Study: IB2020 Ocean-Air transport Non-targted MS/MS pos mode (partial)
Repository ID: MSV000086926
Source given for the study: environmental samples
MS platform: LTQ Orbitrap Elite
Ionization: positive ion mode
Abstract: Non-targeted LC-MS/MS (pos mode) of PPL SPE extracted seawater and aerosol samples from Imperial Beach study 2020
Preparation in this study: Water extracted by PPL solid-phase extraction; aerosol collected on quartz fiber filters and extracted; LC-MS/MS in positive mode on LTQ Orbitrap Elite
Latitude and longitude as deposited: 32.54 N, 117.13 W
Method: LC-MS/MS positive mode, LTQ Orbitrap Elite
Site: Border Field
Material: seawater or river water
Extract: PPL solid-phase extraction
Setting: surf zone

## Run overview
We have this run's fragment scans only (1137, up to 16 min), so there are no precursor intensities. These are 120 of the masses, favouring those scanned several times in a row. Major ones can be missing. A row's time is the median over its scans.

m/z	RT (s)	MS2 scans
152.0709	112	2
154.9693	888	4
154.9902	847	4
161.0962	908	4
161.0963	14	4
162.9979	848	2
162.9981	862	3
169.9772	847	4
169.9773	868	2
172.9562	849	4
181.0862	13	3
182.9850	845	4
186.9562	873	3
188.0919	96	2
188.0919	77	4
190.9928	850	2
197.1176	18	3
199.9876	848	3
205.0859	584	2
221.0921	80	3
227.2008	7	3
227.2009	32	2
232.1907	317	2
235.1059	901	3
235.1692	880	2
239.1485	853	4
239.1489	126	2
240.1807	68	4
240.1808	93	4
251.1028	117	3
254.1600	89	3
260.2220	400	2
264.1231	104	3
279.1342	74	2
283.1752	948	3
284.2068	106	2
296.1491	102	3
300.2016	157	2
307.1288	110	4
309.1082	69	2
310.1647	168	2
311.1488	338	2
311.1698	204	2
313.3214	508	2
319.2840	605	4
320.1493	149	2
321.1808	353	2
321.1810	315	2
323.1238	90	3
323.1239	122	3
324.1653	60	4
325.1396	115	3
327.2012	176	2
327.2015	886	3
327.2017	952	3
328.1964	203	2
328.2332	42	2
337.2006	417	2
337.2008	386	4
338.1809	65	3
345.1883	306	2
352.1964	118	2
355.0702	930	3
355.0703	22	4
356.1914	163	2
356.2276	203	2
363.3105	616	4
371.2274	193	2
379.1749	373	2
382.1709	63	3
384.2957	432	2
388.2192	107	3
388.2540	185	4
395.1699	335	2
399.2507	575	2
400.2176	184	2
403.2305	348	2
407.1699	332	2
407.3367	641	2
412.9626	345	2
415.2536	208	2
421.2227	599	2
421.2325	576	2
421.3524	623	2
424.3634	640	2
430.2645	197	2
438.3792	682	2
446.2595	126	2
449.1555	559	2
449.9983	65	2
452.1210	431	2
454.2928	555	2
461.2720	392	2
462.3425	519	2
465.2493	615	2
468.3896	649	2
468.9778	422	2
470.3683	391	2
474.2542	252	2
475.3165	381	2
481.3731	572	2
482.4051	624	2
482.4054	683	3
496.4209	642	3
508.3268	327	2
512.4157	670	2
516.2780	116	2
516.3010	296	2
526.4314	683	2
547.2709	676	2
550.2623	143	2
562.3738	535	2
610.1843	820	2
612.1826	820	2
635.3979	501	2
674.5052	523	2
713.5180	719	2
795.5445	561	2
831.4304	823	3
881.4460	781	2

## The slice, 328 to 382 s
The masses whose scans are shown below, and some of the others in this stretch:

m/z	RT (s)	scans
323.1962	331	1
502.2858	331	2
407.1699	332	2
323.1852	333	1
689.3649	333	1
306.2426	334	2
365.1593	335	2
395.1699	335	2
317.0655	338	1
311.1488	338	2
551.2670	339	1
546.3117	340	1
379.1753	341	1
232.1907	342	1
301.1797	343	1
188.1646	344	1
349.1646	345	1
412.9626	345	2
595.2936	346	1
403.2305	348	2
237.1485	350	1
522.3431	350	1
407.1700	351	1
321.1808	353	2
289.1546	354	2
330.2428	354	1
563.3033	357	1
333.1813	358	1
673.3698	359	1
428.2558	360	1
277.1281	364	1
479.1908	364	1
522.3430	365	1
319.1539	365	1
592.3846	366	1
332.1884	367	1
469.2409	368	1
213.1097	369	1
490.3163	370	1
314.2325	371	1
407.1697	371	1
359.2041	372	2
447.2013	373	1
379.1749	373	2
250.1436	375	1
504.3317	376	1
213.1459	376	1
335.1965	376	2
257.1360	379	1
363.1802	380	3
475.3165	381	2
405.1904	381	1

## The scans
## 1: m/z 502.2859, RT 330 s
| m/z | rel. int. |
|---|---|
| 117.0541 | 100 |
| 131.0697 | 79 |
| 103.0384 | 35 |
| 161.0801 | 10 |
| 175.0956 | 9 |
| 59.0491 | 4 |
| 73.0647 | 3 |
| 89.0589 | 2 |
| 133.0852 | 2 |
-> Likely formula C21H40O12 ([M+NH4]+, ion C21H44NO12+).
Peak formulas, by exact mass:
175.0956 C8H15O4+
161.0801 C7H13O4+
131.0697 C6H11O3+
117.0541 C5H9O3+
103.0384 C4H7O3+
Candidates for C21H40O12 [M+NH4]+, with the chance of each:
CCOC(=O)COCCOCCOCCOCCOCCOCCOCCOCC(=O)OC (in silico) (0.20)
other (0.80)

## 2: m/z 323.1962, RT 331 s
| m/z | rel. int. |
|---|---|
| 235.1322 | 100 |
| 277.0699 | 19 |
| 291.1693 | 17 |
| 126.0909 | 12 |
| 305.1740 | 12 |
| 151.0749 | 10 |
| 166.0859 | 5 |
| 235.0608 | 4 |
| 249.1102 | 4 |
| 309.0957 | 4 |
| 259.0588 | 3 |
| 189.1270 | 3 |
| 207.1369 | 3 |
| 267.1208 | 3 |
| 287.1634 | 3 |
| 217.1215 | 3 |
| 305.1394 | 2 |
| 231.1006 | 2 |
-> Ion formula C17H27N2O4+; adduct and structure open. A better scan would help confirm this.
Peak formulas, by exact mass:
291.1693 C16H23N2O3+ (CH4O lost)
235.1322 C14H19O3+ (C3H8N2O lost)
166.0859 C9H12NO2+ (C8H15NO2 lost)
151.0749 C9H11O2+ (C8H16N2O2 lost)
126.0909 C7H12NO+ (C10H15NO3 lost)

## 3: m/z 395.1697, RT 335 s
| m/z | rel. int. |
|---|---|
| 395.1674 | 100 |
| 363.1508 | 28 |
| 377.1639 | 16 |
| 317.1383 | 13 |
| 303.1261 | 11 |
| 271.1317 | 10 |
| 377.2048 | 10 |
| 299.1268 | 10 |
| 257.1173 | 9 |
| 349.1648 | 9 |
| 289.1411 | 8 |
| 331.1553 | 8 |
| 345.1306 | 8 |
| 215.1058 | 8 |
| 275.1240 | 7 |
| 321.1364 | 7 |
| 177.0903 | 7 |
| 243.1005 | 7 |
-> Likely formula C20H26O8 ([M+H]+, ion C20H27O8+).

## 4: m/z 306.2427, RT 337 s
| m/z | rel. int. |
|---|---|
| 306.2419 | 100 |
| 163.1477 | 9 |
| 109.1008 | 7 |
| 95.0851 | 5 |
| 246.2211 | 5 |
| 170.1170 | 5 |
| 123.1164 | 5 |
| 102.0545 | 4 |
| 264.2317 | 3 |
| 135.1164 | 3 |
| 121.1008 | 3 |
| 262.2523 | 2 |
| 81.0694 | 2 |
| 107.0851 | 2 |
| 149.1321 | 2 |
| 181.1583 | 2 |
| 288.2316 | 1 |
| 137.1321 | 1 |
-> Ion formula C19H32NO2+; adduct and structure open.
Peak formulas, by exact mass:
306.2419 C19H32NO2+ precursor
288.2316 C19H30NO+ (H2O lost)
264.2317 C17H30NO+ (C2H2O lost)
262.2523 C18H32N+ (CO2 lost)
246.2211 C17H28N+ (C2H4O2 lost)
181.1583 C12H21O+ (C7H11NO lost)
170.1170 C9H16NO2+ (C10H16 lost)
163.1477 C12H19+ (C7H13NO2 lost)
149.1321 C11H17+ (C8H15NO2 lost)
137.1321 C10H17+ (C9H15NO2 lost)
135.1164 C10H15+ (C9H17NO2 lost)
123.1164 C9H15+ (C10H17NO2 lost)
121.1008 C9H13+ (C10H19NO2 lost)
109.1008 C8H13+ (C11H19NO2 lost)
107.0851 C8H11+ (C11H21NO2 lost)
102.0545 C4H8NO2+
95.0851 C7H11+
81.0694 C6H9+

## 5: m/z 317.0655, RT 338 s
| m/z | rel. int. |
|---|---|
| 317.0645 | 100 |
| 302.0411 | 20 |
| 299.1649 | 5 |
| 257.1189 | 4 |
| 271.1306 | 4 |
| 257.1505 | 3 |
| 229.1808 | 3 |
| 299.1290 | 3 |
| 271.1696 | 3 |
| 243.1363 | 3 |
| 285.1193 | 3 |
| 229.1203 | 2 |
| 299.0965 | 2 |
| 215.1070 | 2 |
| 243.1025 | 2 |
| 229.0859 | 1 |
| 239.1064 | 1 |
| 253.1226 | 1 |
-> Ion formula C16H13O7+; adduct and structure open.

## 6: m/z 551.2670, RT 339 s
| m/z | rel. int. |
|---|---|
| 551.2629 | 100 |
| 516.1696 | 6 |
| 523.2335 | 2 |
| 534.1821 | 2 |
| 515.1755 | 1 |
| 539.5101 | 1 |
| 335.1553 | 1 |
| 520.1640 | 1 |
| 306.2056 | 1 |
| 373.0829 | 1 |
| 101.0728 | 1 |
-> Ion formula C23H44NaO13+; adduct and structure open. This ion alone may not settle the call.

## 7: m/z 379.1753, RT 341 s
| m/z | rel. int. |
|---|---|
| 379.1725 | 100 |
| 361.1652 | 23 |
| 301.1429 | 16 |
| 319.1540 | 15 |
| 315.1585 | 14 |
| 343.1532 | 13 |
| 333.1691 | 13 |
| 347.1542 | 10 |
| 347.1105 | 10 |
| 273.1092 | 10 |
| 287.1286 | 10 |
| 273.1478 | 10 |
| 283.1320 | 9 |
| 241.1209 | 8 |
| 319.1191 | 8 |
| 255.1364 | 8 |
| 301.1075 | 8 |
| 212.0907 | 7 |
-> Likely formula C20H26O7 ([M+H]+, ion C20H27O7+).

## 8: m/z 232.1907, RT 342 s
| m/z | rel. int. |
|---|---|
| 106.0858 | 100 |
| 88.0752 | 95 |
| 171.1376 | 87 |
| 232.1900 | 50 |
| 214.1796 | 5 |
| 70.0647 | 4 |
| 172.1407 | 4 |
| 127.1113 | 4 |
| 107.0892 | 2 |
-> Likely N,N-bis(2-hydroxyethyl)octanamide, CCCCCCCC(=O)N(CCO)CCO (C12H25NO3, [M+H]+). Likely class: Fatty Acyls.
Peak formulas, by exact mass:
232.1900 C12H26NO3+ precursor
214.1796 C12H24NO2+ (H2O lost)
171.1376 C10H19O2+ (C2H7NO lost)
106.0858 C4H12NO2+ from *N(CCO)CCO
88.0752 C4H10NO+ (C8H16O2 lost)
70.0647 C4H8N+ (C8H18O3 lost)
Candidates for C12H25NO3 [M+H]+, with the chance of each:
N,N-bis(2-hydroxyethyl)octanamide, CCCCCCCC(=O)N(CCO)CCO (0.78)
other (0.22)

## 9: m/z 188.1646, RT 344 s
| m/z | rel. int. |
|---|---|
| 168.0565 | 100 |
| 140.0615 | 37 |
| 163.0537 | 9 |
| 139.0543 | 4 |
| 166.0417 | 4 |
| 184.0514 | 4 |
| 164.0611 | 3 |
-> Ion formula C10H22NO2+; adduct and structure open. A better scan would help confirm this.

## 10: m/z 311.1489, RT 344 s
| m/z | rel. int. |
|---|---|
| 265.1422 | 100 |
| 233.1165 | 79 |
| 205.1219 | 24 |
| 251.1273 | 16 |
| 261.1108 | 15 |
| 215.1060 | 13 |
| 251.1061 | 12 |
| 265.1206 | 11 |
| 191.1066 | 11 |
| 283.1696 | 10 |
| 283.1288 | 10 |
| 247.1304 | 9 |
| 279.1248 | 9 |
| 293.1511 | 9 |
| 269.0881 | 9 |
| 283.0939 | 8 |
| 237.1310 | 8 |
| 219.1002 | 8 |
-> Likely formula C16H22O6 ([M+H]+, ion C16H23O6+).
Peak formulas, by exact mass:
265.1422 C15H21O4+ (CH2O2 lost)
261.1108 C15H17O4+
251.1273 C14H19O4+ (C2H4O2 lost)
233.1165 C14H17O3+ (C2H6O3 lost)
219.1002 C13H15O3+ (C3H8O3 lost)
215.1060 C14H15O2+
205.1219 C13H17O2+ (C3H6O4 lost)
191.1066 C12H15O2+ (C4H8O4 lost)

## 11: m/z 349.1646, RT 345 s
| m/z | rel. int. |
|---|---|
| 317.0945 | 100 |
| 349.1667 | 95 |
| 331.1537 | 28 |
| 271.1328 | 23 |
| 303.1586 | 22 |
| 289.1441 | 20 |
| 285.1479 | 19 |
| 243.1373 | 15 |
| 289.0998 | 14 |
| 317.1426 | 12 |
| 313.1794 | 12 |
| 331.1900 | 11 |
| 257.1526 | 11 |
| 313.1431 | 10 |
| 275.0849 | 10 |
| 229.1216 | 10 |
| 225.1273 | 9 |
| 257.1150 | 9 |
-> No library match. Formula: undetermined. Losses from the precursor: H2O to 331.1537, 2 H2O to 313.1431, CH2O2 to 303.1586, CH2O2 + H2O to 285.1479.

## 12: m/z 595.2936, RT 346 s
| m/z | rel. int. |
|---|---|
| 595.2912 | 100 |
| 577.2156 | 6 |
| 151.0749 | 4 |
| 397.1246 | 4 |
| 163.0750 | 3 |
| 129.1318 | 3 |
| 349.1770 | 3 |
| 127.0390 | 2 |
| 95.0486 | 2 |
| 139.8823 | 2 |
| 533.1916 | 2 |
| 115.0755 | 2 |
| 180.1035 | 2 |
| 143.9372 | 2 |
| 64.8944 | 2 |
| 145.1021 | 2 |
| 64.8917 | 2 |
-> Ion formula C25H48NaO14+; adduct and structure open. This ion alone may not settle the call.

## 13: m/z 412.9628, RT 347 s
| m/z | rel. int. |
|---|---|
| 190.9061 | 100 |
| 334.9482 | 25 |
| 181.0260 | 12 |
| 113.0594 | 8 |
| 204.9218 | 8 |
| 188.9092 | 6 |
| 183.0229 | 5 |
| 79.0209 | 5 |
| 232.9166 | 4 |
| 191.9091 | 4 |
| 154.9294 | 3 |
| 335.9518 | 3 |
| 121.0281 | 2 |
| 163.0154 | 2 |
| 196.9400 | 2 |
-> Reads as inorganic or metal-containing ion.

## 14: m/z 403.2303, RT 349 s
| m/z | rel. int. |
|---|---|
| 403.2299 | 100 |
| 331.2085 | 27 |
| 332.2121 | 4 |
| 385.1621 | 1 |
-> Likely formula C18H36O8 ([M+Na]+, ion C18H36NaO8+).
Peak formulas, by exact mass:
403.2299 C18H36NaO8+ precursor
331.2085 C15H32NaO6+ (C3H4O2 lost)
Candidates for C18H36O8 [M+Na]+, with the chance of each:
CCC(C)COCCOCCOCCOCCOCCOCCC(=O)O (0.29)
CC(O)COC(C)COC(C)COC(C)COC(C)COCCC(=O)O (0.17)
CCCCCOCCOCCOCCOCCOCCOCCC(=O)O (0.11)
other (0.43)

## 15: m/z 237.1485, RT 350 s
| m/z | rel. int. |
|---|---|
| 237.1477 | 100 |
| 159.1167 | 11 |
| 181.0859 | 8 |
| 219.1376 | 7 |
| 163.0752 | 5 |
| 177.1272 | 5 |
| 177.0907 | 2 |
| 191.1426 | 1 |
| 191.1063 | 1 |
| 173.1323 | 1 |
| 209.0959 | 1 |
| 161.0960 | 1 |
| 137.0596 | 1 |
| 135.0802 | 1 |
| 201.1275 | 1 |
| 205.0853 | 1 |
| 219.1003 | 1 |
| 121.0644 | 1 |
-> Likely formula C14H20O3 ([M+H]+, ion C14H21O3+).
Peak formulas, by exact mass:
237.1477 C14H21O3+ precursor
219.1376 C14H19O2+ (H2O lost)
201.1275 C14H17O+ (2 H2O lost)
191.1426 C13H19O+ (CH2O2 lost)
191.1063 C12H15O2+ (C2H6O lost)
181.0859 C10H13O3+ (C4H8 lost)
177.1272 C12H17O+ (C2H4O2 lost)
177.0907 C11H13O2+ (C3H8O lost)
173.1323 C13H17+ (CH2O2 + H2O lost)
163.0752 C10H11O2+ (C4H10O lost)
161.0960 C11H13O+ (C3H8O2 lost)
159.1167 C12H15+ (C2H6O3 lost)
137.0596 C8H9O2+ (C6H12O lost)
135.0802 C9H11O+ (C5H10O2 lost)
121.0644 C8H9O+ (C6H12O2 lost)

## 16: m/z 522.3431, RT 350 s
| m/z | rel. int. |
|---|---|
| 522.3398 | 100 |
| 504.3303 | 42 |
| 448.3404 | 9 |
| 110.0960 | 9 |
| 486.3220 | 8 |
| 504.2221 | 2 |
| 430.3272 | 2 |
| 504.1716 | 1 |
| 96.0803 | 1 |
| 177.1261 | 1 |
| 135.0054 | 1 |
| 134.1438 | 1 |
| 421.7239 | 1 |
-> Ion formula probably C29H48NO7+. A better scan would help confirm this.
Peak formulas, by exact mass:
522.3398 C29H48NO7+ precursor
504.3303 C29H46NO6+ (H2O lost)
448.3404 C27H46NO4+ (C2H2O3 lost)
110.0960 C7H12N+

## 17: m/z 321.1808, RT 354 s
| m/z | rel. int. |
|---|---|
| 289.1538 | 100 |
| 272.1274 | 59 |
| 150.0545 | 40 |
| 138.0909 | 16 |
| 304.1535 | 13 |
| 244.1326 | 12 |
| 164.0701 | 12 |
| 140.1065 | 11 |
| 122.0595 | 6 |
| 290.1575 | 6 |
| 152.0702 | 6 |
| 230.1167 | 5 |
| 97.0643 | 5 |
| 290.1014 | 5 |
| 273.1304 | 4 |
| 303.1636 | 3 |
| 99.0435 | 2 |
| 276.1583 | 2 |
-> Ion formula C17H25N2O4+; adduct and structure open.
Peak formulas, by exact mass:
304.1535 C17H22NO4+ (NH3 lost)
289.1538 C16H21N2O3+ (CH4O lost)
272.1274 C16H18NO3+
244.1326 C15H18NO2+ (C2H7NO2 lost)
230.1167 C14H16NO2+ (C3H9NO2 lost)
164.0701 C9H10NO2+ (C8H15NO2 lost)
152.0702 C8H10NO2+ (C9H15NO2 lost)
150.0545 C8H8NO2+ (C9H17NO2 lost)
140.1065 C8H14NO+ (C9H11NO3 lost)
138.0909 C8H12NO+ (C9H13NO3 lost)
122.0595 C7H8NO+ (C10H17NO3 lost)
97.0643 C6H9O+

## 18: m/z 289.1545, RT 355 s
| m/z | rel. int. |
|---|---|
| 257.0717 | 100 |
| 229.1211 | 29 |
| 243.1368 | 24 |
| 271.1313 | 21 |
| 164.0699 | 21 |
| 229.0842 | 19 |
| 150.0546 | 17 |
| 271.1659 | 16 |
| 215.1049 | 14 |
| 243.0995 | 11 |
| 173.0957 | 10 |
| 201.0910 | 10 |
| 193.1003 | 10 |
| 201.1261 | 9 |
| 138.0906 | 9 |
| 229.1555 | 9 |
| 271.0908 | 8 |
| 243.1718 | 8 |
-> Ion formula C16H21N2O3+; adduct and structure open. A better scan would help confirm this.

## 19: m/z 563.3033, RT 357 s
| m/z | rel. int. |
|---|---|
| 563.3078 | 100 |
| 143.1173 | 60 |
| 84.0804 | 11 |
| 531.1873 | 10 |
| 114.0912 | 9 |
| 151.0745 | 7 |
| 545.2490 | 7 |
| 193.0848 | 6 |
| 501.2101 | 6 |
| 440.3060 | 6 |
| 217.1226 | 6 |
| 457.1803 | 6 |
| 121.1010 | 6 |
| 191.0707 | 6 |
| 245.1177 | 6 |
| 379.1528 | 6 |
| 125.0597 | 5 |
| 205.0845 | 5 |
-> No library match. Formula: undetermined. Small ions: 143.1173 C7H15N2O+, 125.0597 C7H9O2+, 121.1010 C9H13+, 114.0912 C6H12NO+, 84.0804 C5H10N+.

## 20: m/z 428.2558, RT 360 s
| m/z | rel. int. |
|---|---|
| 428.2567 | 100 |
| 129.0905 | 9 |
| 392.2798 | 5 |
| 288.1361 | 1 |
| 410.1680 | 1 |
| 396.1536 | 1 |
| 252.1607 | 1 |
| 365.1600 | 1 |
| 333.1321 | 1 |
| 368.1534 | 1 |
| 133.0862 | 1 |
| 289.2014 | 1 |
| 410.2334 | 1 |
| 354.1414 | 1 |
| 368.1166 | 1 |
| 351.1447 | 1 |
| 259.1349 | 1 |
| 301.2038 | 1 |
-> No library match. Formula: undetermined. Small ions: 129.0905 C7H13O2+.

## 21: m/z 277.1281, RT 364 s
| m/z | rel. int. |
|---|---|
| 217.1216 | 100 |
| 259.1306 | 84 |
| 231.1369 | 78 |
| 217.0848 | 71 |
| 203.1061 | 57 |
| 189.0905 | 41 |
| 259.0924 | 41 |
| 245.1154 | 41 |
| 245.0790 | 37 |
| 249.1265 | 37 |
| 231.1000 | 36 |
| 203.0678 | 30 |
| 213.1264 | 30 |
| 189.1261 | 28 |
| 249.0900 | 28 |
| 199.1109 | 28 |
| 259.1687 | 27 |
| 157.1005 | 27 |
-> Ion formula probably C12H21O7+. A better scan would help confirm this.

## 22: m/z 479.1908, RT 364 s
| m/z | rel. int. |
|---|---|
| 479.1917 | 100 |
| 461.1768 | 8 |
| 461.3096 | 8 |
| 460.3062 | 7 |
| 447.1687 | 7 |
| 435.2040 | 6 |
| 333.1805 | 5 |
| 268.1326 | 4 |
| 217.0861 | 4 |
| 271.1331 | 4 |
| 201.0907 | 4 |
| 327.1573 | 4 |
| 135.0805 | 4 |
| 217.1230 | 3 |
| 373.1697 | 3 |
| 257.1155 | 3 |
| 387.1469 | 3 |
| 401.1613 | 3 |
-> Ion formula probably C24H31O10+. This spectrum alone may not be enough to confirm it.

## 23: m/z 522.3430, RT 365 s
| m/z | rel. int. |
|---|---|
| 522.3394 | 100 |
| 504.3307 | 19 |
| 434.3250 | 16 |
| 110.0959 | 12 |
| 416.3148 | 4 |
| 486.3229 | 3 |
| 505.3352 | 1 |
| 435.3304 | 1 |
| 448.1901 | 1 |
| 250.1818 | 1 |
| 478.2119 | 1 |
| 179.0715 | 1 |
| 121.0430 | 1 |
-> Ion formula probably C29H48NO7+.
Peak formulas, by exact mass:
522.3394 C29H48NO7+ precursor
504.3307 C29H46NO6+ (H2O lost)
434.3250 C26H44NO4+ (C3H4O3 lost)
416.3148 C26H42NO3+ (C3H6O4 lost)
110.0959 C7H12N+

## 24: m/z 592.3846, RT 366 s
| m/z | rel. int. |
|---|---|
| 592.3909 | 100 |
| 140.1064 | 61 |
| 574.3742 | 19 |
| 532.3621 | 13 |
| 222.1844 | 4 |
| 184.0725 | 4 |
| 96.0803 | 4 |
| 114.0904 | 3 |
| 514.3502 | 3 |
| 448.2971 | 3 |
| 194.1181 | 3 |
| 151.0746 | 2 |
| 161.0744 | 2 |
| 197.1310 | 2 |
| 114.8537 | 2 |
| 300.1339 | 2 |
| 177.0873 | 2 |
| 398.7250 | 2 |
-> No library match. Formula: undetermined. Losses from the precursor: C2H4O2 to 532.3621. Small ions: 140.1064 C8H14NO+, 96.0803 C6H10N+.

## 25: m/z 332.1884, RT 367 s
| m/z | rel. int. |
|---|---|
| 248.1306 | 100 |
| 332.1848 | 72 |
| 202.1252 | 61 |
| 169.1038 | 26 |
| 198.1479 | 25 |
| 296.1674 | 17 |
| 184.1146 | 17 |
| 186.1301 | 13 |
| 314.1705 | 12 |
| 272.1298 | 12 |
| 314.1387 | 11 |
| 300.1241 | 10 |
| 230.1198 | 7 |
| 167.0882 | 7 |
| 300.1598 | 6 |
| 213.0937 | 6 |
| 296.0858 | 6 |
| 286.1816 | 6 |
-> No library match. Formula candidates: C16H30NO4S+ 0.78. If right, neutral C16H29NO4S, [M+H]+. Under C16H30NO4S+: peaks explained: 296.1674 C16H26NO2S+, 286.1816 C15H28NO2S+, 272.1298 C13H22NO3S+, 248.1306 C11H22NO3S+, 230.1198 C11H20NO2S+, 213.0937 C11H17O2S+, 202.1252 C10H20NOS+, 198.1479 C11H20NO2+, 186.1301 C10H20NS+, 184.1146 C10H18NS+, 169.1038 C10H17S+, 167.0882 C10H15S+. Losses from the precursor: 2 H2O to 296.1674, C6H10O4 to 186.1301.

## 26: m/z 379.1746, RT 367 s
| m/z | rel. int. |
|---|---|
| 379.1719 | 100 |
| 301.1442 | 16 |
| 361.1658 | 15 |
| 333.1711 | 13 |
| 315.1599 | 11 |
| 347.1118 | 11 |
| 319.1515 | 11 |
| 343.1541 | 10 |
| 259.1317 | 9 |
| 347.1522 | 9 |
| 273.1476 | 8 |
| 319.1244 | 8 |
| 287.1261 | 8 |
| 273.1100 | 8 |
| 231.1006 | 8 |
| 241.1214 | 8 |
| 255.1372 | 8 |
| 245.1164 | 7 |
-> Ion formula C20H27O7+; adduct and structure open. A better scan would help confirm this.

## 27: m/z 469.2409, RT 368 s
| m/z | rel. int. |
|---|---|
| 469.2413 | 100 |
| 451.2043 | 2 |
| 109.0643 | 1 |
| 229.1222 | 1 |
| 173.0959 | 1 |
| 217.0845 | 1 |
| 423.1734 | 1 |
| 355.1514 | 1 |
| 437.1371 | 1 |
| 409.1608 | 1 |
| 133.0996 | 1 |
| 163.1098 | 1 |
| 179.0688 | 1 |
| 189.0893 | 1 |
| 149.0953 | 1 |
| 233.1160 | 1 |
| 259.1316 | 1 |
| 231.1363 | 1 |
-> Ion formula C22H38NaO9+; adduct and structure open. Likely class: Phenol ethers. This ion alone may not settle the call.
Peak formulas, by exact mass:
469.2413 C22H38NaO9+ precursor
233.1160 C14H17O3+
231.1363 C15H19O2+
229.1222 C15H17O2+
217.0845 C13H13O3+
189.0893 C12H13O2+
179.0688 C10H11O3+
173.0959 C12H13O+
149.0953 C10H13O+
109.0643 C7H9O+

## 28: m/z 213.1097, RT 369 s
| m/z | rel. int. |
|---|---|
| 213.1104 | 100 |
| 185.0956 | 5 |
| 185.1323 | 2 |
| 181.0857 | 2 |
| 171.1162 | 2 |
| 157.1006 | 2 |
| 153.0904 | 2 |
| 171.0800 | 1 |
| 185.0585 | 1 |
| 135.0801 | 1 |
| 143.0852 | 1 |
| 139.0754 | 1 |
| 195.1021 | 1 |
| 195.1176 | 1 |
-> Ion formula C9H18NaO4+; adduct and structure open. This ion alone may not settle the call.

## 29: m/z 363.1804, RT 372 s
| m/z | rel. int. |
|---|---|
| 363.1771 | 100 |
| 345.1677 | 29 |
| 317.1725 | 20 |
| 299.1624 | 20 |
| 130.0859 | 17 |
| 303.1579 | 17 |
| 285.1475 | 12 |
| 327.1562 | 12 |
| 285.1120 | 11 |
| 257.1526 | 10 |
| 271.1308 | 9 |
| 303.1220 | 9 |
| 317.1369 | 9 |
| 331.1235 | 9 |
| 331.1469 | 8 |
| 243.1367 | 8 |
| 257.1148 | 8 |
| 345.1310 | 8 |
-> Likely formula C20H26O6 ([M+H]+, ion C20H27O6+).
Peak formulas, by exact mass:
363.1771 C20H27O6+ precursor
345.1677 C20H25O5+ (H2O lost)
317.1369 C18H21O5+ (C2H6O lost)
303.1579 C18H23O4+ (C2H4O2 lost)
303.1220 C17H19O5+ (C3H8O lost)
299.1624 C19H23O3+ (CH2O2 + H2O lost)
285.1475 C18H21O3+ (C2H6O3 lost)
285.1120 C17H17O4+
257.1526 C17H21O2+ (C3H6O4 lost)
243.1367 C16H19O2+ (C4H8O4 lost)

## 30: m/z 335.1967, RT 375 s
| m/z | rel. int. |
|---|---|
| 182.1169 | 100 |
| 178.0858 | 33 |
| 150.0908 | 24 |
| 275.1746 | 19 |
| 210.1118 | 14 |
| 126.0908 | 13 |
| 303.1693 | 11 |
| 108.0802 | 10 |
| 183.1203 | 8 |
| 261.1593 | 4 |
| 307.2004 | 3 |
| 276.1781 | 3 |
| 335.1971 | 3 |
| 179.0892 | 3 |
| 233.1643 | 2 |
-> Likely formula C18H26N2O4 ([M+H]+, ion C18H27N2O4+).
Peak formulas, by exact mass:
335.1971 C18H27N2O4+ precursor
303.1693 C17H23N2O3+ (CH4O lost)
275.1746 C16H23N2O2+ (C2H4O2 lost)
210.1118 C11H16NO3+ (C7H11NO lost)
182.1169 C10H16NO2+ (C8H11NO2 lost)
178.0858 C10H12NO2+ (C8H15NO2 lost)
150.0908 C9H12NO+ (C9H15NO3 lost)
126.0908 C7H12NO+
108.0802 C7H10N+

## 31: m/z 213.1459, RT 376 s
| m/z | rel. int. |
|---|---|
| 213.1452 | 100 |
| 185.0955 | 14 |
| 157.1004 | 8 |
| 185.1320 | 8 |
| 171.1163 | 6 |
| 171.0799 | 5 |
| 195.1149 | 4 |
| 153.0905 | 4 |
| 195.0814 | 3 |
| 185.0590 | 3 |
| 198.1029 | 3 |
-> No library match. Formula: undetermined. Small ions: 153.0905 C9H13O2+.

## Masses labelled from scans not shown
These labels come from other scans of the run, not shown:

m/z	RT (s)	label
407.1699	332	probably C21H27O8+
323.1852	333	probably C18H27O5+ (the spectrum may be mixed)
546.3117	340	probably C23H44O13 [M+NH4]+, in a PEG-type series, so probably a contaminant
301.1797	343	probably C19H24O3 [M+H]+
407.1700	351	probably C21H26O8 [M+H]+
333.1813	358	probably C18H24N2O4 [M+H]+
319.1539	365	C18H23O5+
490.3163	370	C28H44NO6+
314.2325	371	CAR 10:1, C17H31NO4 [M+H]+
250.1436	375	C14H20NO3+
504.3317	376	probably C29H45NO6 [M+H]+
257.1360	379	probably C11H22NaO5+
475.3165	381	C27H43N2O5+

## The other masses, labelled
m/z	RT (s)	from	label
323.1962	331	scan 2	probably C17H27N2O4+
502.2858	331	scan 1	probably C21H40O12 [M+NH4]+, in a PEG-type series, so probably a contaminant
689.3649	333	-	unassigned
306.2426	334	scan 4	C19H32NO2+
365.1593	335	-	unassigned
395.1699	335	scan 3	probably C20H26O8 [M+H]+
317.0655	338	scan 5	probably C16H13O7+
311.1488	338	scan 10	probably C16H22O6 [M+H]+
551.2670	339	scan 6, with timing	probably [M+Na]+ of the molecule that gives 546.3117 (C23H44O13), in a PEG-type series, so probably a contaminant
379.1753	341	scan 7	probably C20H26O7 [M+H]+
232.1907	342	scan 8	likely N,N-bis(2-hydroxyethyl)octanamide, C12H25NO3 [M+H]+, usually a lab contaminant
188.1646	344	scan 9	probably C10H22NO2+
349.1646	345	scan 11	unassigned
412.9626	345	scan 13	probably an inorganic or metal-containing ion
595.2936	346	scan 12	probably C25H48NaO14+
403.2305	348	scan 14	probably C18H36O8 [M+Na]+
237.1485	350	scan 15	probably C14H20O3 [M+H]+
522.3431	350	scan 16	tentatively C29H48NO7+
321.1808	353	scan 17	C17H25N2O4+
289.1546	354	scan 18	probably C16H21N2O3+
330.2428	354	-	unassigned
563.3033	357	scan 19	unassigned
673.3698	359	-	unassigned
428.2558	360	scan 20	unassigned
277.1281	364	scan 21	tentatively C12H21O7+
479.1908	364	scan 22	tentatively C24H31O10+
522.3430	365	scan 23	tentatively C29H48NO7+
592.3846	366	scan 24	unassigned
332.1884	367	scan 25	unassigned
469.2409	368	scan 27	probably C22H38NaO9+
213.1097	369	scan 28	probably C9H18NaO4+
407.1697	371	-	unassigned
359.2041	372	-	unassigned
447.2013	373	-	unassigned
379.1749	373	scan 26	probably C20H27O7+
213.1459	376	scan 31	unassigned
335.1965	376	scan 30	probably C18H26N2O4 [M+H]+
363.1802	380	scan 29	probably C20H26O6 [M+H]+
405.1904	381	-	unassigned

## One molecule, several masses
- At 340 s, 2 masses probably come from one molecule, C23H44O13, in a PEG-type series, so probably a contaminant: 546.3117 [M+NH4]+ and 551.2670 [M+Na]+.